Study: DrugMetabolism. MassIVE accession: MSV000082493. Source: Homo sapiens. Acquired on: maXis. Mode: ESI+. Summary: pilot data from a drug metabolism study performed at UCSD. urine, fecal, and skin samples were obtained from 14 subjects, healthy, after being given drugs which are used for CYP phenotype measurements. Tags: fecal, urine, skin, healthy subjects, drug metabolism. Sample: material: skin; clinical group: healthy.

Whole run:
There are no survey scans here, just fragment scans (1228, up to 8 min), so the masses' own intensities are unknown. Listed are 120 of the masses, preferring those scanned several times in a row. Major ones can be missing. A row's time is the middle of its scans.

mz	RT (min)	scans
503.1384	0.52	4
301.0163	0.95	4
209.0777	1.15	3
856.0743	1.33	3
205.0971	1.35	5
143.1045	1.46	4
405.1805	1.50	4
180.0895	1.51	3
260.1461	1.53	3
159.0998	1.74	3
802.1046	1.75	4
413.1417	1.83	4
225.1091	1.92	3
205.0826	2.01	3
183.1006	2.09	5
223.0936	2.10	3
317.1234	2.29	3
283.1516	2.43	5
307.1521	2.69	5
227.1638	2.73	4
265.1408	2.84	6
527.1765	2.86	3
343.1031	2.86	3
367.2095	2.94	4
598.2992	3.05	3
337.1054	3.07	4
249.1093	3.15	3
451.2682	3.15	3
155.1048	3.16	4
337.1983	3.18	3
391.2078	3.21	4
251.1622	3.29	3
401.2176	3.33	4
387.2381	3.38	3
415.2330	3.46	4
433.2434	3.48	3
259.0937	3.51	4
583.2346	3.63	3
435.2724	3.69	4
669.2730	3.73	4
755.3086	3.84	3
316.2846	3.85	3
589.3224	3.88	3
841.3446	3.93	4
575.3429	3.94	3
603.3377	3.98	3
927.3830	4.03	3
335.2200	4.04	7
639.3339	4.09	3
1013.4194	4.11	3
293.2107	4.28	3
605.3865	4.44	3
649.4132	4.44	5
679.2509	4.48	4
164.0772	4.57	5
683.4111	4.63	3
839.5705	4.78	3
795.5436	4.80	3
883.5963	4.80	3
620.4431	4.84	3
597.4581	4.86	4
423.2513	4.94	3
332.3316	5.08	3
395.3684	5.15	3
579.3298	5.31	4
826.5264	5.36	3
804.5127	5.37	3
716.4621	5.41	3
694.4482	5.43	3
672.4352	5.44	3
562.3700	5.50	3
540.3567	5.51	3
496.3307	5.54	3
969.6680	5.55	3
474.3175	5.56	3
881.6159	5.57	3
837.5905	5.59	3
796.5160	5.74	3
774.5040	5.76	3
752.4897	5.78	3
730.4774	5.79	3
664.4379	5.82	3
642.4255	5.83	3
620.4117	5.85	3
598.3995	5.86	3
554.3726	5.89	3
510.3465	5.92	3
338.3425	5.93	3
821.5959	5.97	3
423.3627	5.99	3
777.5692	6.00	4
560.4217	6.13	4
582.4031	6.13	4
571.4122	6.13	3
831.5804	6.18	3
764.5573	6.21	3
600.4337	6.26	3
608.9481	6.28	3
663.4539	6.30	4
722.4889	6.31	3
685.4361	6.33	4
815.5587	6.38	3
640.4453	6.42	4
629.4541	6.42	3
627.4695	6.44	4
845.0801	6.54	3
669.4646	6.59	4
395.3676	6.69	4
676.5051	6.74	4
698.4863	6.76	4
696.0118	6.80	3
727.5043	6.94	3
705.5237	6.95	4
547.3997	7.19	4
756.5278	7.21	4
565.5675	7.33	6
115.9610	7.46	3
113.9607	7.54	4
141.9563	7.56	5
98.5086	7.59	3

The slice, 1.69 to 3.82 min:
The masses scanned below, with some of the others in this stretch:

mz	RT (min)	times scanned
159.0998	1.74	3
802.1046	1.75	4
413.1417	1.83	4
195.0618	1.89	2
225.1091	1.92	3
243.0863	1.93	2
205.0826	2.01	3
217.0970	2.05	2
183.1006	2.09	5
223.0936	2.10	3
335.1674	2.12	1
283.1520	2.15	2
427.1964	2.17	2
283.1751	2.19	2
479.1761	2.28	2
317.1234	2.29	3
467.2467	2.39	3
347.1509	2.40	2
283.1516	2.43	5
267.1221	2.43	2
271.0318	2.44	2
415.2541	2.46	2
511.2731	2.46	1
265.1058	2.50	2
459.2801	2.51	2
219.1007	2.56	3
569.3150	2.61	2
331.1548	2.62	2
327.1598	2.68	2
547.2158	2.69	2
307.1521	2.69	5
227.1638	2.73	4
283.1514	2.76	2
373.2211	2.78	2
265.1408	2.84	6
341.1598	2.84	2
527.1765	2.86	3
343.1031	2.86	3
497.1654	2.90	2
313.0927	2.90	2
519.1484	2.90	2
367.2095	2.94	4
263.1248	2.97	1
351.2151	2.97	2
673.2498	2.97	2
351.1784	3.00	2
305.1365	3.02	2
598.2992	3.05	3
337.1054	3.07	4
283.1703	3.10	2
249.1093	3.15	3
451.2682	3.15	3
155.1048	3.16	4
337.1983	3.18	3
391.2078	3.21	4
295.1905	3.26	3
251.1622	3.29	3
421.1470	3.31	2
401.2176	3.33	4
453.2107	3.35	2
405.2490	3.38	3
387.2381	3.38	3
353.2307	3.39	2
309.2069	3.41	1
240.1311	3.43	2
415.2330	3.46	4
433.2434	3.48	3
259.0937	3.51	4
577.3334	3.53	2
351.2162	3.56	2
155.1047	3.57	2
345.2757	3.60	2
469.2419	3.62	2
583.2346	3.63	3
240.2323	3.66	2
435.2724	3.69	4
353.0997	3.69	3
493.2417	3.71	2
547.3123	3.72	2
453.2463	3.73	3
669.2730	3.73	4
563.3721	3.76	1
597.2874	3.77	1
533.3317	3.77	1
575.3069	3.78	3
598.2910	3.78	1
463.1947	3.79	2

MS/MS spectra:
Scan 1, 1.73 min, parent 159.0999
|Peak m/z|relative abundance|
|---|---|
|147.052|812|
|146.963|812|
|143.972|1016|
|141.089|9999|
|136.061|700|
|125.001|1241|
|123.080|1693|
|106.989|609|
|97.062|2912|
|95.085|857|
Ion C8H15O3+, likely [M+H]+ of C8H14O3; structure open. A better scan would help confirm this.
Peak assignments: 141.089: C8H13O2+; 123.080: C8H11O+; 95.085: C7H11+

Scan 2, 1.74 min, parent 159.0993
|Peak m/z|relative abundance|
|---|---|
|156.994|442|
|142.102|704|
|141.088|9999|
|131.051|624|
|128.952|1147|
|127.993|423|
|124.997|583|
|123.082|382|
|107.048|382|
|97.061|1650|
Ion formula probably C6H16NaO3+. Another ion of the same compound would help confirm this.
Peak assignments: 141.088: C6H14NaO2+; 97.061: C4H10NaO+

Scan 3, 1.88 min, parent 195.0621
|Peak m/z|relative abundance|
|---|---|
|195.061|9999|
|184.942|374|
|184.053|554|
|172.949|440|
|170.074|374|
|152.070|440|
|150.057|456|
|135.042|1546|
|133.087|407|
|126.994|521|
Ion formula probably C8H12NaO4+. A better scan would help confirm this.

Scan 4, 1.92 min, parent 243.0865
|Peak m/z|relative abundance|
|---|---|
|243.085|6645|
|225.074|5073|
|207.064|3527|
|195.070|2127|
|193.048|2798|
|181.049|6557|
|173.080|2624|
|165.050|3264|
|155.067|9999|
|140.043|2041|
Ion formula C11H15O6+; adduct and structure open.
Peak assignments: 243.085: C11H15O6+ precursor; 225.074: C11H13O5+; 207.064: C11H11O4+; 193.048: C10H9O4+; 181.049: C9H9O4+; 173.080: C8H13O4+
Structure candidates for C11H14O6 [M+H]+, most likely first: 2,3-dihydroxy-1-(4-hydroxy-3,5-dimethoxyphenyl)propan-1-one, COc1cc(C(=O)C(O)CO)cc(OC)c1O (0.22); COc1cc(C(=O)C(O)CO)cc(CO)c1O (0.08); 4-hydroxy-3-methoxy-5-(1,2,3-trihydroxypropyl)benzaldehyde, COc1cc(C=O)cc(C(O)C(O)CO)c1O (0.06); none of these (0.64)

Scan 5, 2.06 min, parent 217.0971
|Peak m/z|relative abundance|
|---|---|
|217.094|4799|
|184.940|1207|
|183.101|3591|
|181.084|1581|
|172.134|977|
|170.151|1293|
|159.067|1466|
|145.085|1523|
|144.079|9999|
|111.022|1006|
Ion C12H13N2O2+, likely [M+H]+ of C12H12N2O2; structure open.
Peak assignments: 217.094: C12H13N2O2+ precursor; 144.079: C10H10N+

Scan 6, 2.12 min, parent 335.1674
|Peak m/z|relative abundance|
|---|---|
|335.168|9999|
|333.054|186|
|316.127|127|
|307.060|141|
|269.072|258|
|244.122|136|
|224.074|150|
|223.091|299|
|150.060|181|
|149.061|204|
Ion formula C13H28NaO8+; adduct and structure open. Another ion of the same compound would help confirm this.

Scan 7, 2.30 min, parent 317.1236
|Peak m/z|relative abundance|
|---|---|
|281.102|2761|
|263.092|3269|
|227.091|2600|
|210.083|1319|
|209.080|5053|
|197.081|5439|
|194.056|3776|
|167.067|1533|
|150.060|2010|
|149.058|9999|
Ion formula C14H21O8+; adduct and structure open. Possibly formed in the source.
Peak assignments: 281.102: C14H17O6+; 263.092: C14H15O5+; 227.091: C11H15O5+; 209.080: C11H13O4+; 197.081: C10H13O4+; 149.058: C9H9O2+

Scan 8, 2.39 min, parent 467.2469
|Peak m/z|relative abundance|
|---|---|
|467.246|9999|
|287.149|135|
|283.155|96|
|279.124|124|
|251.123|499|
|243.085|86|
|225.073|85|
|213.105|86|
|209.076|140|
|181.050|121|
Ion C19H40NaO11+, likely [M+Na]+ of C19H40O11; structure open. Class: Glycerolipids. Another ion of the same compound would help confirm this.
Peak assignments: 467.246: C19H40NaO11+ precursor; 181.050: C9H9O4+

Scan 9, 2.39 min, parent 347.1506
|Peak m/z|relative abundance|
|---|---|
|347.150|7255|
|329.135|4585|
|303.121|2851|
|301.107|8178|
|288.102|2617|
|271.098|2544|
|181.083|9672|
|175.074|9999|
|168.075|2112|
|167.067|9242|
Ion C19H23O6+, likely [M+H]+ of C19H22O6; structure open. A better scan would help confirm this.
Peak assignments: 347.150: C19H23O6+ precursor; 329.135: C19H21O5+; 303.121: C17H19O5+; 301.107: C17H17O5+; 271.098: C16H15O4+; 181.083: C10H13O3+; 175.074: C11H11O2+
Structure candidates for C19H22O6 [M+H]+, most likely first: Oc1ccc2cc1-c1cc(ccc1O)CC(O)C(O)CC(O)C(O)C2 (0.29); Oc1ccc2cc1-c1cc(ccc1O)CC(O)C(O)C(O)CC(O)C2 (0.09); none of these (0.62)

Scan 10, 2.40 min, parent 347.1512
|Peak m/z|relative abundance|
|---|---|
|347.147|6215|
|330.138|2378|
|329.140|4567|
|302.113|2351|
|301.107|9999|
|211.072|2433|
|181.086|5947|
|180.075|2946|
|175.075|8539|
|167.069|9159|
Ion C19H23O6+, likely [M+H]+ of C19H22O6; structure open. A better scan would help confirm this.
Peak assignments: 347.147: C19H23O6+ precursor; 329.140: C19H21O5+; 301.107: C17H17O5+; 211.072: C14H11O2+; 181.086: C10H13O3+; 175.075: C11H11O2+; 167.069: C9H11O3+
Structure candidates for C19H22O6 [M+H]+, most likely first: COc1cc(OC)c2c(c1)OC(c1ccc(OC)c(OC)c1)CC2O (0.25); none of these (0.75)

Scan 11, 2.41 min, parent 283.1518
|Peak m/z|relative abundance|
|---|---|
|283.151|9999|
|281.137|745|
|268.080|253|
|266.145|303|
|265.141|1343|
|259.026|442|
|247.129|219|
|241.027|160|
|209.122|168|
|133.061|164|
Ion formula probably C15H23O5+. A better scan would help confirm this.

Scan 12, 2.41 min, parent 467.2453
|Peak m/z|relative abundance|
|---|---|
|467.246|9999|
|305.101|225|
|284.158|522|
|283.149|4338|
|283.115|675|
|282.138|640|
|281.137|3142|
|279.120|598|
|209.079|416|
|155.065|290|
Ion formula C19H40NaO11+; adduct and structure open. Another ion of the same compound would help confirm this.

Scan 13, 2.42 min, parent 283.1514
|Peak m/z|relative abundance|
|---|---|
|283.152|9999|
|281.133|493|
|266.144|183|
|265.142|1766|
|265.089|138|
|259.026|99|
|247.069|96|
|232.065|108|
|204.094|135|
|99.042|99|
Ion formula probably C15H23O5+. A better scan would help confirm this.
Peak assignments: 283.152: C15H23O5+ precursor; 265.142: C15H21O4+
Structure candidates for C15H22O5 [M+H]+, most likely first: artemisinin, CC1CCC2C(C)C(=O)OC3OC4(C)CCC1C32OO4 (0.11); 11-O-debenzoyltashironin, CC1CCC2(O)C13CC(=O)C1(C)C(O)(OCC21C)C3O (0.05); C=C1C(O)OC2OC3(C)CCC4C(C)CCC1C24OO3 (0.04); none of these (0.80)

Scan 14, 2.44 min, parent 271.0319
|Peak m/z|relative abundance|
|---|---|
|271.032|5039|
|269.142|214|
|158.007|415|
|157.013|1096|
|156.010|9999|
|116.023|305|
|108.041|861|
sulfamethizole, C9H10N4O2S2, [M+H]+, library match (level 2). SMILES c1(NS(=O)(=O)c2ccc(N)cc2)nnc(C)s1. Compound class: Benzenoids > Benzene and substituted derivatives.
Peak assignments: 271.032: C9H11N4O2S2+ precursor; 158.007: C6H8NS2+; 156.010: C6H6NO2S+

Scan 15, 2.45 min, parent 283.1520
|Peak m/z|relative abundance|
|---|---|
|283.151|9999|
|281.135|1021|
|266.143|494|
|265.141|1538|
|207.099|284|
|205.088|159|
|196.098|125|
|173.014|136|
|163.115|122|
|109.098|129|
Ion formula probably C15H23O5+. A better scan would help confirm this.
Peak assignments: 283.151: C15H23O5+ precursor; 265.141: C15H21O4+; 207.099: C12H15O3+
Structure candidates for C15H22O5 [M+H]+, most likely first: artemisinin, CC1CCC2C(C)C(=O)OC3OC4(C)CCC1C32OO4 (0.11); 11-O-debenzoyltashironin, CC1CCC2(O)C13CC(=O)C1(C)C(O)(OCC21C)C3O (0.05); C=C1C(O)OC2OC3(C)CCC4C(C)CCC1C24OO3 (0.04); none of these (0.80)

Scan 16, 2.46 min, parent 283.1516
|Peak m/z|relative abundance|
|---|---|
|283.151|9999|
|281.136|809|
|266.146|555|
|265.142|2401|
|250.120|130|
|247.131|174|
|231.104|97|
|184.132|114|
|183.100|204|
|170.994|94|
Ion formula probably C15H23O5+. A better scan would help confirm this.
Peak assignments: 283.151: C15H23O5+ precursor; 265.142: C15H21O4+; 247.131: C15H19O3+; 183.100: C10H15O3+
Structure candidates for C15H22O5 [M+H]+, most likely first: artemisinin, CC1CCC2C(C)C(=O)OC3OC4(C)CCC1C32OO4 (0.11); 11-O-debenzoyltashironin, CC1CCC2(O)C13CC(=O)C1(C)C(O)(OCC21C)C3O (0.05); C=C1C(O)OC2OC3(C)CCC4C(C)CCC1C24OO3 (0.04); none of these (0.80)

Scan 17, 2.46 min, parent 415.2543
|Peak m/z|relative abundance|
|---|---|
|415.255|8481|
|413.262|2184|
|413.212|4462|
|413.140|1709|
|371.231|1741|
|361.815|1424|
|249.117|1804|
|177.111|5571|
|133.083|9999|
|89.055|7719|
Ion formula C18H39O10+; adduct and structure open. Much of the strong signal is not assigned to this ion.

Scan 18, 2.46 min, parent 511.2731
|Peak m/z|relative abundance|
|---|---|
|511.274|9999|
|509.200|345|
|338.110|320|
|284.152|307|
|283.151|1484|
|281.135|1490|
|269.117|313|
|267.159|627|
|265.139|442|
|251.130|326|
Ion formula probably C21H44NaO12+. Another ion of the same compound would help confirm this.

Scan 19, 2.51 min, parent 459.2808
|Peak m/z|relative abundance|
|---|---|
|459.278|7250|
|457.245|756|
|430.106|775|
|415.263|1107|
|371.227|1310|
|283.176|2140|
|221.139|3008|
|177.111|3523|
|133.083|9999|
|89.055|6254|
Ion formula C20H43O11+; adduct and structure open.

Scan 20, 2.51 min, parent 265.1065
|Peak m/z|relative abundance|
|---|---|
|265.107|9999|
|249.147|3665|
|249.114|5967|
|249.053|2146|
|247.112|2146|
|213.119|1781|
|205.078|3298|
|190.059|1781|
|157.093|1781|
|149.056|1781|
Ion formula C14H17O5+; adduct and structure open. A better scan would help confirm this. Much of the strong signal is not assigned to this ion.

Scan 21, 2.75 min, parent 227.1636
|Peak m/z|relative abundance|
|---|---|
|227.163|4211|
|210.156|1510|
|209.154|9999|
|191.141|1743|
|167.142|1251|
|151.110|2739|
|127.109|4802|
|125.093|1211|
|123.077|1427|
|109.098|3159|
Ion C13H23O3+, likely [M+H]+ of C13H22O3; structure open.
Peak assignments: 227.163: C13H23O3+ precursor; 209.154: C13H21O2+; 191.141: C13H19O+; 167.142: C11H19O+; 151.110: C10H15O+

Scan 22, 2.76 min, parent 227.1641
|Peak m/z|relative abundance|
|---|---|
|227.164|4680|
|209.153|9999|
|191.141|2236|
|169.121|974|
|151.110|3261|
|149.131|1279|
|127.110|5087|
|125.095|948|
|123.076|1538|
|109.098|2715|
Ion formula C13H23O3+; adduct and structure open.
Peak assignments: 227.164: C13H23O3+ precursor; 209.153: C13H21O2+; 191.141: C13H19O+; 169.121: C10H17O2+; 151.110: C10H15O+; 149.131: C11H17+; 127.110: C8H15O+; 125.095: C8H13O+

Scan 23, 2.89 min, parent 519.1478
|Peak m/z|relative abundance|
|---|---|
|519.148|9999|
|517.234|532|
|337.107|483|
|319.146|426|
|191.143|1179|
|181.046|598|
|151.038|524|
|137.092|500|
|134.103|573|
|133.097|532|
Ion formula C23H28NaO12+; adduct and structure open. Another ion of the same compound would help confirm this.

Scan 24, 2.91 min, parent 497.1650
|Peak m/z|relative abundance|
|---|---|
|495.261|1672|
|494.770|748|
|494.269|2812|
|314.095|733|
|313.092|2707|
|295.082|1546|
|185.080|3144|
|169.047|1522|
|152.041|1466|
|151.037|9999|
Tentatively COc1cc(C(=O)OCC2OC(Oc3cc(OC)c(OC)c(OC)c3)C(O)C(O)C2O)ccc1O or a related isomer (C23H28O12, [M+H]+).
Peak assignments: 313.092: C14H17O8+; 295.082: C14H15O7+; 185.080: C9H13O4+; 169.047: C8H9O4+; 151.037: C8H7O3+
Structure candidates for C23H28O12 [M+H]+, most likely first: COc1cc(C(=O)OCC2OC(Oc3cc(OC)c(OC)c(OC)c3)C(O)C(O)C2O)ccc1O (0.35); none of these (0.65)

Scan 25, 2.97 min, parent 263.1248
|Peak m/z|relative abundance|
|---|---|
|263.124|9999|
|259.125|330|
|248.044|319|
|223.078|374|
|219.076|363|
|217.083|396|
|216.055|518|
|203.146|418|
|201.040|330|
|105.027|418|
Ion formula probably C13H20NaO4+. Another ion of the same compound would help confirm this.

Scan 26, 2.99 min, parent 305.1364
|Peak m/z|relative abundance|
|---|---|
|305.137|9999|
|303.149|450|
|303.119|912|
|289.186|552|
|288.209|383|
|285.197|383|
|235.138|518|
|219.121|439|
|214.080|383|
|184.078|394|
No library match. No formula scored well.

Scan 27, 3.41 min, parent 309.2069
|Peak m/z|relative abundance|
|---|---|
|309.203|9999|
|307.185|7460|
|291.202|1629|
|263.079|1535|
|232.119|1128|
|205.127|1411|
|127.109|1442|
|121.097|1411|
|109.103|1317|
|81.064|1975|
Ion formula probably C18H29O4+. A better scan would help confirm this. Much of the strong signal is not assigned to this ion.

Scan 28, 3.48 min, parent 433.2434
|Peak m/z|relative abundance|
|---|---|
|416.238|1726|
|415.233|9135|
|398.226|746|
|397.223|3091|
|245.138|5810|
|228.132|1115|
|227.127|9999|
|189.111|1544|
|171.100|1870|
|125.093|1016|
Ion formula probably C21H37O9+.
Peak assignments: 415.233: C21H35O8+; 397.223: C21H33O7+; 245.138: C12H21O5+; 227.127: C12H19O4+; 189.111: C9H17O4+; 171.100: C9H15O3+

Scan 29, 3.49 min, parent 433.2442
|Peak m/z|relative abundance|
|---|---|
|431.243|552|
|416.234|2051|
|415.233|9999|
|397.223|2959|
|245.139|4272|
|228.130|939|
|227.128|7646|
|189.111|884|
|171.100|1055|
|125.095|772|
Ion formula probably C21H37O9+.
Peak assignments: 415.233: C21H35O8+; 397.223: C21H33O7+; 245.139: C12H21O5+; 227.128: C12H19O4+; 189.111: C9H17O4+; 171.100: C9H15O3+; 125.095: C8H13O+

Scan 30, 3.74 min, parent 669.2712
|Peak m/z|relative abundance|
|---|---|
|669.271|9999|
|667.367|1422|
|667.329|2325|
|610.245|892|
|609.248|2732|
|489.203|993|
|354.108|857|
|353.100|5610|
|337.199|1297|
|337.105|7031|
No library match. No formula scored well. Neutral losses: C2H4O2 to 609.248, C6H12O6 to 489.203.

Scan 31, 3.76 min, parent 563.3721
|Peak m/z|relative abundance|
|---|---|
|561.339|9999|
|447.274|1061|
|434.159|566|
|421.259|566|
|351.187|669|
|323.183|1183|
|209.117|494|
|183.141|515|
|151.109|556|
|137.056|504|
Ion formula probably C27H56NaO10+. Another ion of the same compound would help confirm this.

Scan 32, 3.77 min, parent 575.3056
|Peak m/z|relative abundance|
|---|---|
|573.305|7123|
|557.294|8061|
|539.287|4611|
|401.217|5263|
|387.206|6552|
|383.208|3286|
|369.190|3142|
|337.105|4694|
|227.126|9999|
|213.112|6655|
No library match. No formula scored well. Neutral losses: H2O to 557.294, 2 H2O to 539.287.

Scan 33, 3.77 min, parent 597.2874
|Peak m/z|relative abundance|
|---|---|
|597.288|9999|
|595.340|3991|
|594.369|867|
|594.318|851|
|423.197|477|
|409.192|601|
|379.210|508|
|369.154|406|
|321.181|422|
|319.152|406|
Ion formula C28H46NaO12+; adduct and structure open. Another ion of the same compound would help confirm this.

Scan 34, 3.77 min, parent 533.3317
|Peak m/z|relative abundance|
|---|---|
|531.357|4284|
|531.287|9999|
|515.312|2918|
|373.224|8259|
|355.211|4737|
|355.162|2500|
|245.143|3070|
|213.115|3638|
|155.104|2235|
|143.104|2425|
Ion formula probably C27H49O10+. A better scan would help confirm this.

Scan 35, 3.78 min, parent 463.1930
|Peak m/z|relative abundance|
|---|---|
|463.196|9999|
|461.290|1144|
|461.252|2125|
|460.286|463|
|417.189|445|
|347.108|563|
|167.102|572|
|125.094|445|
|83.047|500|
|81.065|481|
Ion formula probably C22H32NaO9+. The call may need more than this one scan.

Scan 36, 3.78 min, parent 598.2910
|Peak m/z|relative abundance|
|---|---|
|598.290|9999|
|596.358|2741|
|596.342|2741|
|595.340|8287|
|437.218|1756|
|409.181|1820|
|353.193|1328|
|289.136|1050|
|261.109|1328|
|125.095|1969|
Ion formula probably C33H41N3NaO6+. Another ion of the same compound would help confirm this.
Peak assignments: 598.290: C33H41N3NaO6+ precursor; 409.181: C28H25O3+; 125.095: C8H13O+

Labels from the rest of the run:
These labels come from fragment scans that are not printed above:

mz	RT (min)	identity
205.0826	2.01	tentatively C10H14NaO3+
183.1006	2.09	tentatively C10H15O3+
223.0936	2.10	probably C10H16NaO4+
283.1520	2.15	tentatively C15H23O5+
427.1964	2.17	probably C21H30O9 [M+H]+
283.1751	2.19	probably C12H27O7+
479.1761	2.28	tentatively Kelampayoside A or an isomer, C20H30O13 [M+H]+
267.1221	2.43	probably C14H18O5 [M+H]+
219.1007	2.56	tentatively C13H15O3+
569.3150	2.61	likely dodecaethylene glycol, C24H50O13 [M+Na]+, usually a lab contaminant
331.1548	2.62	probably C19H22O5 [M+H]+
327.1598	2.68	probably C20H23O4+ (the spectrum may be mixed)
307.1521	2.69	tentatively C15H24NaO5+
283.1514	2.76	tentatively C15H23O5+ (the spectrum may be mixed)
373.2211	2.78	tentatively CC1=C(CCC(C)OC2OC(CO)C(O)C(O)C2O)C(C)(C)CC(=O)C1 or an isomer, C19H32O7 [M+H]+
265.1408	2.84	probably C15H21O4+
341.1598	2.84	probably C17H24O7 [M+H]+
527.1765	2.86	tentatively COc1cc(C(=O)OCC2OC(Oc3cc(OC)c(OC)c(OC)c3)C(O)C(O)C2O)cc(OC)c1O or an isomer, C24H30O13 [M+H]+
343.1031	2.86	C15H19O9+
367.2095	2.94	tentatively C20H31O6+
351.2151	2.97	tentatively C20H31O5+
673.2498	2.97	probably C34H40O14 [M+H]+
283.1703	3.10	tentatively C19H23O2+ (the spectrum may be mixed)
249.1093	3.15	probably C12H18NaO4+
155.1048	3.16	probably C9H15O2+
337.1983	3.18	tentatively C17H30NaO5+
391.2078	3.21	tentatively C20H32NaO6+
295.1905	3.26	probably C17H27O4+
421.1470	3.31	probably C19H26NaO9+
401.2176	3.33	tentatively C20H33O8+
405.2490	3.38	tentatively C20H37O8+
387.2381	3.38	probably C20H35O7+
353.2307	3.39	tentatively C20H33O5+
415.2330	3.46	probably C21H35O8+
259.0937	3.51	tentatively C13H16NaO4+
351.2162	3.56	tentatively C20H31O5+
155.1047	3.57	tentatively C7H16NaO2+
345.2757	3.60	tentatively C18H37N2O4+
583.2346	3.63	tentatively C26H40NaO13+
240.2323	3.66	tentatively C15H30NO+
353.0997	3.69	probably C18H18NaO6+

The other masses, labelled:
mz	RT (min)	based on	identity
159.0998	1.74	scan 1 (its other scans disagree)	probably C8H14O3 [M+H]+
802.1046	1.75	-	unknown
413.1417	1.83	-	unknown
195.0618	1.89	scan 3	tentatively C8H12NaO4+
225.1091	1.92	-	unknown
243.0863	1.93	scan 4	C11H15O6+
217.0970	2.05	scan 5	probably C12H12N2O2 [M+H]+
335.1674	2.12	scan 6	probably C13H28NaO8+
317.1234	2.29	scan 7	C14H21O8+
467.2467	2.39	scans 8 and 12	probably C19H40O11 [M+Na]+
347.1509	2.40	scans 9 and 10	probably C19H22O6 [M+H]+
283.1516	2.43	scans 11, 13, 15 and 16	tentatively C15H23O5+
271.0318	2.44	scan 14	putatively sulfamethizole, C9H10N4O2S2 [M+H]+, often an added standard
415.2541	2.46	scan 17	probably C18H39O10+ (the spectrum may be mixed)
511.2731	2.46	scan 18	tentatively C21H44NaO12+
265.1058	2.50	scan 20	probably C14H17O5+ (the spectrum may be mixed)
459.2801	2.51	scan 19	probably C20H43O11+
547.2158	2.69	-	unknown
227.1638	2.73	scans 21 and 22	probably C13H22O3 [M+H]+
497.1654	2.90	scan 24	tentatively COc1cc(C(=O)OCC2OC(Oc3cc(OC)c(OC)c(OC)c3)C(O)C(O)C2O)ccc1O or an isomer, C23H28O12 [M+H]+
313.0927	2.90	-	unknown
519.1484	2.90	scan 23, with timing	probably [M+Na]+ of the molecule that gives 497.1654 (C23H28O12)
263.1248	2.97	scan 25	tentatively C13H20NaO4+
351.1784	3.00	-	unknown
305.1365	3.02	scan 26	unknown
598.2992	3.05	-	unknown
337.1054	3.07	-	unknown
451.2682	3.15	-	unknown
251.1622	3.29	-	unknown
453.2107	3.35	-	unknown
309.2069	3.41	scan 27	tentatively C18H29O4+ (the spectrum may be mixed)
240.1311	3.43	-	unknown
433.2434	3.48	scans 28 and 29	tentatively C21H37O9+
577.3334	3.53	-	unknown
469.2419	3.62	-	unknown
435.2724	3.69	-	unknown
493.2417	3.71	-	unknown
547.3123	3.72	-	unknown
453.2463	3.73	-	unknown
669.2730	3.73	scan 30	unknown
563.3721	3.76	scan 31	tentatively C27H56NaO10+
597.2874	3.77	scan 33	probably C28H46NaO12+
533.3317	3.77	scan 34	tentatively C27H49O10+
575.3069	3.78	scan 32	unknown
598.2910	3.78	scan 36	tentatively C33H41N3NaO6+
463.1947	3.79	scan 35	tentatively C22H32NaO9+

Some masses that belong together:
- At 2.90 min, 2 masses probably come from one molecule, tentatively COc1cc(C(=O)OCC2OC(Oc3cc(OC)c(OC)c(OC)c3)C(O)C(O)C2O)ccc1O or an isomer (C23H28O12): 497.1654 [M+H]+ and 519.1484 [M+Na]+.